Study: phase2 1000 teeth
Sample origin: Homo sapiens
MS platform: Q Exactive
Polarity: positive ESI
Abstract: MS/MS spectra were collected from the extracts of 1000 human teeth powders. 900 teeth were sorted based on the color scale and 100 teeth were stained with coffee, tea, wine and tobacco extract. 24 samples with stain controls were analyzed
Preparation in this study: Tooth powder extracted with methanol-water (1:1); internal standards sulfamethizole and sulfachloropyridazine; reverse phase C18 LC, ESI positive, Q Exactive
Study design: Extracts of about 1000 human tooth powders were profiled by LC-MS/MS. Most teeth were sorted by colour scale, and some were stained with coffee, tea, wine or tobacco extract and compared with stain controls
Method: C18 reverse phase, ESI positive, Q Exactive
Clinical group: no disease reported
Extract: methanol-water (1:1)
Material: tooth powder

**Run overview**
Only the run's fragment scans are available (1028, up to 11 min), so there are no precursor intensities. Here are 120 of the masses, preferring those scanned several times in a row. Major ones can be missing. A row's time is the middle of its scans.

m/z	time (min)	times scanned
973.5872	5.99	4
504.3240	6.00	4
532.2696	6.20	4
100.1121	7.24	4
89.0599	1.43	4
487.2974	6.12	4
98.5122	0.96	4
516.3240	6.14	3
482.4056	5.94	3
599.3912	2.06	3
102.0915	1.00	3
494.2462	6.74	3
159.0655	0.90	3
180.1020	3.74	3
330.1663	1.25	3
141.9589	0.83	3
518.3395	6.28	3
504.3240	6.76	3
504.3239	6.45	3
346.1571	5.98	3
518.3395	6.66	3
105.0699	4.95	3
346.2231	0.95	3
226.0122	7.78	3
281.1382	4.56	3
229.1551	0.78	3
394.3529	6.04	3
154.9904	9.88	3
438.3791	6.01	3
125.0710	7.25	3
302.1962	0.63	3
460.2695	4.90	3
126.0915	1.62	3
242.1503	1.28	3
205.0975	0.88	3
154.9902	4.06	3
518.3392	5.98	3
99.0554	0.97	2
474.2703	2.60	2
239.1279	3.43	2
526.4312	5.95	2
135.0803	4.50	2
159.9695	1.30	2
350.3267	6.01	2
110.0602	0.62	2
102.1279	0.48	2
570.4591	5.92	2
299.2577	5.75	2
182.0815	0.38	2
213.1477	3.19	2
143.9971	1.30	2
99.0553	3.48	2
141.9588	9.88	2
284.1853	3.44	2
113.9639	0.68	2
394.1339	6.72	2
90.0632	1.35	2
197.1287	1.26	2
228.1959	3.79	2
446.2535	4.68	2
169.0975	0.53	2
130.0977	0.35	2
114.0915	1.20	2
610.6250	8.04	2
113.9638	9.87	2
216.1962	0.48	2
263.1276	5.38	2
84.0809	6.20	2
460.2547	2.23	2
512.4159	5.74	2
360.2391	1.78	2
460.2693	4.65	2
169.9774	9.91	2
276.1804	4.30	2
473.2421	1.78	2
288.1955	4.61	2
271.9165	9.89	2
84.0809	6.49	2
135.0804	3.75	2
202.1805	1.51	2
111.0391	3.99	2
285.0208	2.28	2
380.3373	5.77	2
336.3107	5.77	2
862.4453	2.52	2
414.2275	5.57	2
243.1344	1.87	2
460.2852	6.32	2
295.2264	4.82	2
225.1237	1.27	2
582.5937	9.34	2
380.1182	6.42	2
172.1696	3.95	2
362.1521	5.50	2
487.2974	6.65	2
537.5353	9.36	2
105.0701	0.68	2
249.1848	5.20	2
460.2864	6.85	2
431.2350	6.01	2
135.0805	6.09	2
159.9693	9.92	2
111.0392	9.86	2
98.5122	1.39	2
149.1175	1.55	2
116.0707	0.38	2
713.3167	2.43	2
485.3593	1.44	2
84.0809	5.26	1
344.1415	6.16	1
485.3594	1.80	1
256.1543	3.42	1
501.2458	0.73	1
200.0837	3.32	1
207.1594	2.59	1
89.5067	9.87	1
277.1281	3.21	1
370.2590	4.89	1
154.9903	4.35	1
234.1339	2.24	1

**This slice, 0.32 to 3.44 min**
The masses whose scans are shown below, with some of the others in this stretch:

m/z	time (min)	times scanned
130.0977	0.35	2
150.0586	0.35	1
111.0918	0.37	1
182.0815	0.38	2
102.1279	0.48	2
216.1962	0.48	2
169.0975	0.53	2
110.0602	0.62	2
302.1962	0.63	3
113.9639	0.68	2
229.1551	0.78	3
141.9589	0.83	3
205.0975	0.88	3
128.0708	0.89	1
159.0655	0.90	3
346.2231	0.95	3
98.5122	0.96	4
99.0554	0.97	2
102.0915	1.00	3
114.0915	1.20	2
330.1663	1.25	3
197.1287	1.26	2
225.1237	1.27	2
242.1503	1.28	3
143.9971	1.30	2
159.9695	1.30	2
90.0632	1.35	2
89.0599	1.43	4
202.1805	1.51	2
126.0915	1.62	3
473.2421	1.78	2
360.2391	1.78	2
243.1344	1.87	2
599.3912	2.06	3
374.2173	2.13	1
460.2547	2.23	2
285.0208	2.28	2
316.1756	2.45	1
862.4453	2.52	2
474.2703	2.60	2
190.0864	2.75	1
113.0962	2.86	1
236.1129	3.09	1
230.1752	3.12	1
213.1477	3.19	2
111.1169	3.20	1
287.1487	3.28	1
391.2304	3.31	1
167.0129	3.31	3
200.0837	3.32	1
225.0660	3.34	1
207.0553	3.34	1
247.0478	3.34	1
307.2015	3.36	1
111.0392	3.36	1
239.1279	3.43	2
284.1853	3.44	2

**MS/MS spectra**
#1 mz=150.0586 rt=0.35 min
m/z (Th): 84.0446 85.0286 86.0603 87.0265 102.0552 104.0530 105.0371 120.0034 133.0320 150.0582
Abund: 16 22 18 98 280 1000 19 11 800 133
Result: C5H11NO2S, seen as [M+H]+; assigned to Methionine, CSCCC(N)C(=O)O.
Possible structures for C5H11NO2S [M+H]+ (probability): 0.91 Methionine, CSCCC(N)C(=O)O; 0.09 none of these
Assigned peaks: 87.0265 C4H7S+ loss of CH5NO2; 102.0552 C4H8NO2+ loss of CH4S; 104.0530 C4H10NS+ loss of CH2O2; 133.0320 C5H9O2S+ loss of NH3; 150.0582 C5H12NO2S+ precursor

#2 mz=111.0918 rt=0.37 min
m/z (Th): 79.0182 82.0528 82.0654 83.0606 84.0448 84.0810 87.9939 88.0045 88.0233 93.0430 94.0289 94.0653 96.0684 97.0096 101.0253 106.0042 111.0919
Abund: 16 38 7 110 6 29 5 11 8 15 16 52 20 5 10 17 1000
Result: Ion formula C6H11N2+; adduct and structure open.
Assigned peaks: 82.0654 C5H8N+ loss of CH3N; 83.0606 C4H7N2+ loss of C2H4; 84.0810 C5H10N+ loss of HCN; 94.0653 C6H8N+ loss of NH3; 111.0919 C6H11N2+ precursor

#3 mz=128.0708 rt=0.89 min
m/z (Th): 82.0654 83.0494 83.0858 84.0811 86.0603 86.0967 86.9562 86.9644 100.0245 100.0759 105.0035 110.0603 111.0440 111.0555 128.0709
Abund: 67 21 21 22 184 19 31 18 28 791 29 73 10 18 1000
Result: Ion formula C6H10NO2+; adduct and structure open.
Assigned peaks: 82.0654 C5H8N+ loss of CH2O2; 86.0603 C4H8NO+ loss of C2H2O; 100.0759 C5H10NO+ loss of CO; 110.0603 C6H8NO+ loss of H2O; 128.0709 C6H10NO2+ precursor

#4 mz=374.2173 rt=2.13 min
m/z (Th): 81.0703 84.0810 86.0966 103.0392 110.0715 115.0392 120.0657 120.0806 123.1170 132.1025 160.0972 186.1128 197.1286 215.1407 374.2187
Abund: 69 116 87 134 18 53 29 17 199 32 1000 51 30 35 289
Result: Level 4: C18H32NO7+.
Assigned peaks: 81.0703 C6H9+; 103.0392 C4H7O3+; 115.0392 C5H7O3+; 123.1170 C9H15+; 160.0972 C7H14NO3+; 186.1128 C9H16NO3+; 374.2187 C18H32NO7+ precursor

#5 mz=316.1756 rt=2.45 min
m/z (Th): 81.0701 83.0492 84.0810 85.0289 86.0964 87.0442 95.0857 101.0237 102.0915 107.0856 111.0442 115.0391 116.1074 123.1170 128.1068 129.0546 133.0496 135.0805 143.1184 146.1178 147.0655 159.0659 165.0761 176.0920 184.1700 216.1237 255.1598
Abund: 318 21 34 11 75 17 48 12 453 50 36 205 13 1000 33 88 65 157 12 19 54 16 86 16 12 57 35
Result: Ion formula C15H26NO6+; adduct and structure open.
Assigned peaks: 81.0701 C6H9+; 95.0857 C7H11+; 107.0856 C8H11+; 115.0391 C5H7O3+; 123.1170 C9H15+; 129.0546 C6H9O3+; 133.0496 C5H9O4+; 135.0805 C9H11O+; 147.0655 C6H11O4+; 165.0761 C6H13O5+; 216.1237 C10H18NO4+

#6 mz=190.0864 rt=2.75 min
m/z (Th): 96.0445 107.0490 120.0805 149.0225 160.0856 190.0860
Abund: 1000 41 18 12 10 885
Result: Ion formula C11H12NO2+; adduct and structure open.
Assigned peaks: 96.0445 C5H6NO+ loss of C6H6O; 107.0490 C7H7O+ loss of C4H5NO; 190.0860 C11H12NO2+ precursor

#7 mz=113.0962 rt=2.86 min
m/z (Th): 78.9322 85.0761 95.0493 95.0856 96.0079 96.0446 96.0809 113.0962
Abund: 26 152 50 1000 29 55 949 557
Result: Tentative composition C7H13O+. The call may need more than this one scan.

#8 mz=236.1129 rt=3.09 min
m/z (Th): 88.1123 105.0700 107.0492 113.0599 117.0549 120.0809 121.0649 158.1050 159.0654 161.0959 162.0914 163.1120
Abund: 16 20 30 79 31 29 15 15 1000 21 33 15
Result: C9H14O6, seen as [M+NH4]+; assigned to triacetin, CC(=O)OCC(COC(C)=O)OC(C)=O.
Possible structures for C9H14O6 [M+NH4]+ (probability): 0.90 triacetin, CC(=O)OCC(COC(C)=O)OC(C)=O; 0.10 none of these
Assigned peaks: 113.0599 C6H9O2+; 159.0654 C7H11O4+ loss of C2H7NO2

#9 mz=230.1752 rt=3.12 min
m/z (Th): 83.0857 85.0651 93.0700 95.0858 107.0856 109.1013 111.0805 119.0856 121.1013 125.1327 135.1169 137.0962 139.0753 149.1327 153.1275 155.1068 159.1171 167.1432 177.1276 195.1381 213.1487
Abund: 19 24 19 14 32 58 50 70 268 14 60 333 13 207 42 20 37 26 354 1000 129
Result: Level 3: related to the [M+NH4]+ ion of 2-((1S)-1-Hydroxypentyl)-4-methoxy-2,3-dihydropyran-6-one, CCCCC(O)C1CC(OC)=CC(=O)O1, with +CH2 -O (-1.9793 Da). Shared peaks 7, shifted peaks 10. Ion C12H24NO3+, neutral C12H20O3. The formula is firmer than the structure.
Assigned peaks: 83.0857 C6H11+; 85.0651 C5H9O+; 93.0700 C7H9+; 95.0858 C7H11+; 107.0856 C8H11+; 109.1013 C8H13+; 111.0805 C7H11O+; 119.0856 C9H11+; 121.1013 C9H13+; 135.1169 C10H15+; 137.0962 C9H13O+; 149.1327 C11H17+; 153.1275 C10H17O+ loss of C2H7NO2; 155.1068 C9H15O2+ loss of C3H9NO; 167.1432 C11H19O+ loss of CH5NO2; 177.1276 C12H17O+ loss of 2 H2O + NH3; 195.1381 C12H19O2+ loss of H2O + NH3; 213.1487 C12H21O3+ loss of NH3

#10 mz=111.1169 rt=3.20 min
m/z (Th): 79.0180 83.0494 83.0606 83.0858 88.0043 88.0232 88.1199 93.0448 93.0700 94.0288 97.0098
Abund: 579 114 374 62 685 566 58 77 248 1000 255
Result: Tentative composition C8H15+. Possibly formed in the source. Much of the strong signal is not assigned to this ion.

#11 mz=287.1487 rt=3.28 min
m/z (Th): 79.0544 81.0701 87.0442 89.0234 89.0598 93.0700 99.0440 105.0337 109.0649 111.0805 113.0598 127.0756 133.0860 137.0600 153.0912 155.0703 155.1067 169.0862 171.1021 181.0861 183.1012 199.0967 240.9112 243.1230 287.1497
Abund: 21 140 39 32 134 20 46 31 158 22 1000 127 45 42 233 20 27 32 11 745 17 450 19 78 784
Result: Tentative composition C14H23O6+. The call may need more than this one scan.
Possible structures for C14H22O6 [M+H]+ (probability): 0.31 C=C(C)C(=O)OCCOCCOCCOC(=O)C(=C)C; 0.69 none of these
Assigned peaks: 81.0701 C6H9+; 89.0598 C4H9O2+; 99.0440 C5H7O2+; 109.0649 C7H9O+; 113.0598 C6H9O2+; 127.0756 C7H11O2+; 133.0860 C6H13O3+; 137.0600 C8H9O2+; 153.0912 C9H13O2+; 181.0861 C10H13O3+; 199.0967 C10H15O4+ loss of C4H8O2; 243.1230 C12H19O5+ loss of C2H4O; 287.1497 C14H23O6+ precursor

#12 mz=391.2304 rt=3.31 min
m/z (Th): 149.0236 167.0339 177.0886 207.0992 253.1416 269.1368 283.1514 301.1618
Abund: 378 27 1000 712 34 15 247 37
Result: Likely Hexa(methoxymethyl)melamine, COCN(COC)c1nc(N(COC)COC)nc(N(COC)COC)n1 (C15H30N6O6, [M+H]+). Likely class: Organonitrogen compounds.
Possible structures for C15H30N6O6 [M+H]+ (probability): 0.79 Hexa(methoxymethyl)melamine, COCN(COC)c1nc(N(COC)COC)nc(N(COC)COC)n1; 0.21 none of these
Assigned peaks: 149.0236 C8H5O3+; 177.0886 C7H9N6+; 207.0992 C8H11N6O+

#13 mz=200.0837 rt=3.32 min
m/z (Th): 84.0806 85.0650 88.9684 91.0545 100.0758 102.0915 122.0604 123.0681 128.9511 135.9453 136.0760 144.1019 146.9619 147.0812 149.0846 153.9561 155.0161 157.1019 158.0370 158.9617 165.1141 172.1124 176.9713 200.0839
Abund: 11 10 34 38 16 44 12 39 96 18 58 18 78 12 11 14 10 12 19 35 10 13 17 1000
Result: Mass differences fit C3H6 to 158.0370. Fragments with one fitting formula: 136.0760 C8H10NO+, 122.0604 C7H8NO+, 100.0758 C5H10NO+, 91.0545 C7H7+, 85.0650 C5H9O+, 84.0806 C5H10N+. Commonly read as 136.0760 (tyrosine immonium), 91.0545 (benzyl or tropylium), though other structures fit. No formula scored well. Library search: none.

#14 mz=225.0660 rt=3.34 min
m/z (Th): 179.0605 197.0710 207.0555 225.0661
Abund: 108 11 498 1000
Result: Likely phenazine-1-carboxylic acid, O=C(O)c1cccc2nc3ccccc3nc12 (C13H8N2O2, [M+H]+). Likely class: Diazanaphthalenes.
Possible structures for C13H8N2O2 [M+H]+ (probability): 0.90 phenazine-1-carboxylic acid, O=C(O)c1cccc2nc3ccccc3nc12; 0.10 none of these
Assigned peaks: 179.0605 C12H7N2+ loss of CH2O2; 207.0555 C13H7N2O+ loss of H2O; 225.0661 C13H9N2O2+ precursor

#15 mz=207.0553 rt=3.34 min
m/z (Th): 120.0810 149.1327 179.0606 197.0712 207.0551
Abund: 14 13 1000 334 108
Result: Elutes with scan 14, and the two masses fit one molecule, C13H8N2O2, as [M+H]+ there and [M+H-H2O]+ here. Likely phenazine-1-carboxylic acid, O=C(O)c1cccc2nc3ccccc3nc12 (C13H8N2O2, [M+H-H2O]+).
Possible structures for C13H8N2O2 [M+H-H2O]+ (probability): 0.88 phenazine-1-carboxylic acid, O=C(O)c1cccc2nc3ccccc3nc12; 0.12 none of these
Assigned peaks: 179.0606 C12H7N2+ loss of CO; 207.0551 C13H7N2O+ precursor

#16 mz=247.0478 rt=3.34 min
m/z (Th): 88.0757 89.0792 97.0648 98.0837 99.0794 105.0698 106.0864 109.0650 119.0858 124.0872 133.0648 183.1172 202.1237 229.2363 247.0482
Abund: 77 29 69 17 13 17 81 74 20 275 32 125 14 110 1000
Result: Comes out with scan 14, and together they fit one molecule, C13H8N2O2, as [M+H]+ there and [M+Na]+ here. So this ion is probably C13H8N2NaO2+.

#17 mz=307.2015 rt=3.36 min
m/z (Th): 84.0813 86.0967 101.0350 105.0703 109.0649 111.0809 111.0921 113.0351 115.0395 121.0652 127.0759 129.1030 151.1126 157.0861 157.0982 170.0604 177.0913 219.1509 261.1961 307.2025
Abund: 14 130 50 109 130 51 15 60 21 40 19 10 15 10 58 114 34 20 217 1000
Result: C17H27N2O3+; most likely C17H26N2O3 as [M+H]+. No structure assigned.
Assigned peaks: 84.0813 C5H10N+; 86.0967 C5H12N+; 101.0350 C3H5N2O2+; 105.0703 C8H9+; 109.0649 C7H9O+; 111.0809 C7H11O+; 111.0921 C6H11N2+; 113.0351 C4H5N2O2+; 115.0395 C5H7O3+; 121.0652 C8H9O+; 127.0759 C7H11O2+; 129.1030 C6H13N2O+; 151.1126 C10H15O+; 157.0861 C8H13O3+; 157.0982 C7H13N2O2+; 177.0913 C11H13O2+; 261.1961 C16H25N2O+ loss of CH2O2; 307.2025 C17H27N2O3+ precursor

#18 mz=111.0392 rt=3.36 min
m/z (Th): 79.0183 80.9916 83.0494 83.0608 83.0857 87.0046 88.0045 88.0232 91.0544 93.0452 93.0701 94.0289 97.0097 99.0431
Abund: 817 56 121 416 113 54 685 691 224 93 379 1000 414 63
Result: No formula scored well. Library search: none.

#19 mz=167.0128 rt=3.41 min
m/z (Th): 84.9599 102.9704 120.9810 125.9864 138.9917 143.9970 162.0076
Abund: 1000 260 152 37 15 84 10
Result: Likely inorganic or metal-containing ion.

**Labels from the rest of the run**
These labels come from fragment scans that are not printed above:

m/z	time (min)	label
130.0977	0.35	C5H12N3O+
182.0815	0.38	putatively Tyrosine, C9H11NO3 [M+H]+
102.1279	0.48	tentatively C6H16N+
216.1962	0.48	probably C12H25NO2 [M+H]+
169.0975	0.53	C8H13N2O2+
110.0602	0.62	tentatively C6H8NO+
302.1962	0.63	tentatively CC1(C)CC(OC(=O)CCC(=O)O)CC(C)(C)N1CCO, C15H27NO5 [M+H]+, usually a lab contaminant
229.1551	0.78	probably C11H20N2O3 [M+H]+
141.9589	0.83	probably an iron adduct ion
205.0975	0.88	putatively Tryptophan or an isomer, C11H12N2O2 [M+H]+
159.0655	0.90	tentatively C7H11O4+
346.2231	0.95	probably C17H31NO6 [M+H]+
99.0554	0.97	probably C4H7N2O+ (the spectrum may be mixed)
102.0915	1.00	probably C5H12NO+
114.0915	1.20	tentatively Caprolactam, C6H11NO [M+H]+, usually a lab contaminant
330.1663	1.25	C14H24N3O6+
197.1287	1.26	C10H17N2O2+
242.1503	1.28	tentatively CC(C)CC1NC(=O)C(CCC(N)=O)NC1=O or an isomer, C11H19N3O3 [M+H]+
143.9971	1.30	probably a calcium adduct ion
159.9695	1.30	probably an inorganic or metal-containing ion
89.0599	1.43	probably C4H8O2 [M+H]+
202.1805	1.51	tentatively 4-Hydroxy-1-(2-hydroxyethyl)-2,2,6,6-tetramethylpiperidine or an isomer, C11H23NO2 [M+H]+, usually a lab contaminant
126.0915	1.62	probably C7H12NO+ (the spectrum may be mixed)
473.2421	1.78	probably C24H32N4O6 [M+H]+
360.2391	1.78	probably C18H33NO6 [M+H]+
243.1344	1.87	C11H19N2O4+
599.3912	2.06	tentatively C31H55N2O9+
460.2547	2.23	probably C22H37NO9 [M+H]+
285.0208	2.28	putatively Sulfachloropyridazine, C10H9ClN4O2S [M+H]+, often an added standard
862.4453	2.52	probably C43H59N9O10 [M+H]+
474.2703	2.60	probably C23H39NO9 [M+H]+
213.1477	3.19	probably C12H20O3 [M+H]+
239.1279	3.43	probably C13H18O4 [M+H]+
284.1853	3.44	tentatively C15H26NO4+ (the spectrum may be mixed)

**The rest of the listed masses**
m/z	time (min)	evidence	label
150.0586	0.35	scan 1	Methionine, C5H11NO2S [M+H]+
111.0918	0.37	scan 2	C6H11N2+
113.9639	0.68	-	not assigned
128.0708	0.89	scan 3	C6H10NO2+
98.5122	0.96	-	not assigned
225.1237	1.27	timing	probably [M+H-NH3]+ of the molecule that gives 242.1503 (tentatively CC(C)CC1NC(=O)C(CCC(N)=O)NC1=O or an isomer)
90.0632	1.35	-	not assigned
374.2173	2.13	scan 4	C18H32NO7+
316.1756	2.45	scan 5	C15H26NO6+
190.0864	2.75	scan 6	C11H12NO2+
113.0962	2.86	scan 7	tentatively C7H13O+
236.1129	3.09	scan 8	triacetin, C9H14O6 [M+NH4]+
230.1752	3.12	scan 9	probably C12H20O3 [M+NH4]+
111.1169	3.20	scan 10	tentatively C8H15+ (the spectrum may be mixed)
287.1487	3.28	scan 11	tentatively C14H23O6+
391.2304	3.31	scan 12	likely Hexa(methoxymethyl)melamine, C15H30N6O6 [M+H]+, usually a lab contaminant
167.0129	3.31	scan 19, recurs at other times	probably an inorganic or metal-containing ion (perhaps background, or a peak's tail)
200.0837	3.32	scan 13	not assigned
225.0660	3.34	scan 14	likely phenazine-1-carboxylic acid, C13H8N2O2 [M+H]+
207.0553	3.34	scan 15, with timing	probably [M+H-H2O]+ of the molecule that gives 225.0660 (likely phenazine-1-carboxylic acid)
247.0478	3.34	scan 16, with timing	probably [M+Na]+ of the molecule that gives 225.0660 (likely phenazine-1-carboxylic acid)
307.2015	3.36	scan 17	probably C17H26N2O3 [M+H]+
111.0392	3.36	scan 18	not assigned

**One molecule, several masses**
- At 1.28 min, 2 masses probably come from one molecule, tentatively CC(C)CC1NC(=O)C(CCC(N)=O)NC1=O or an isomer (C11H19N3O3): 242.1503 [M+H]+ and 225.1237 [M+H-NH3]+.
- At 3.34 min, 3 masses probably come from one molecule, likely phenazine-1-carboxylic acid (C13H8N2O2): 225.0660 [M+H]+, 247.0478 [M+Na]+ and 207.0553 [M+H-H2O]+.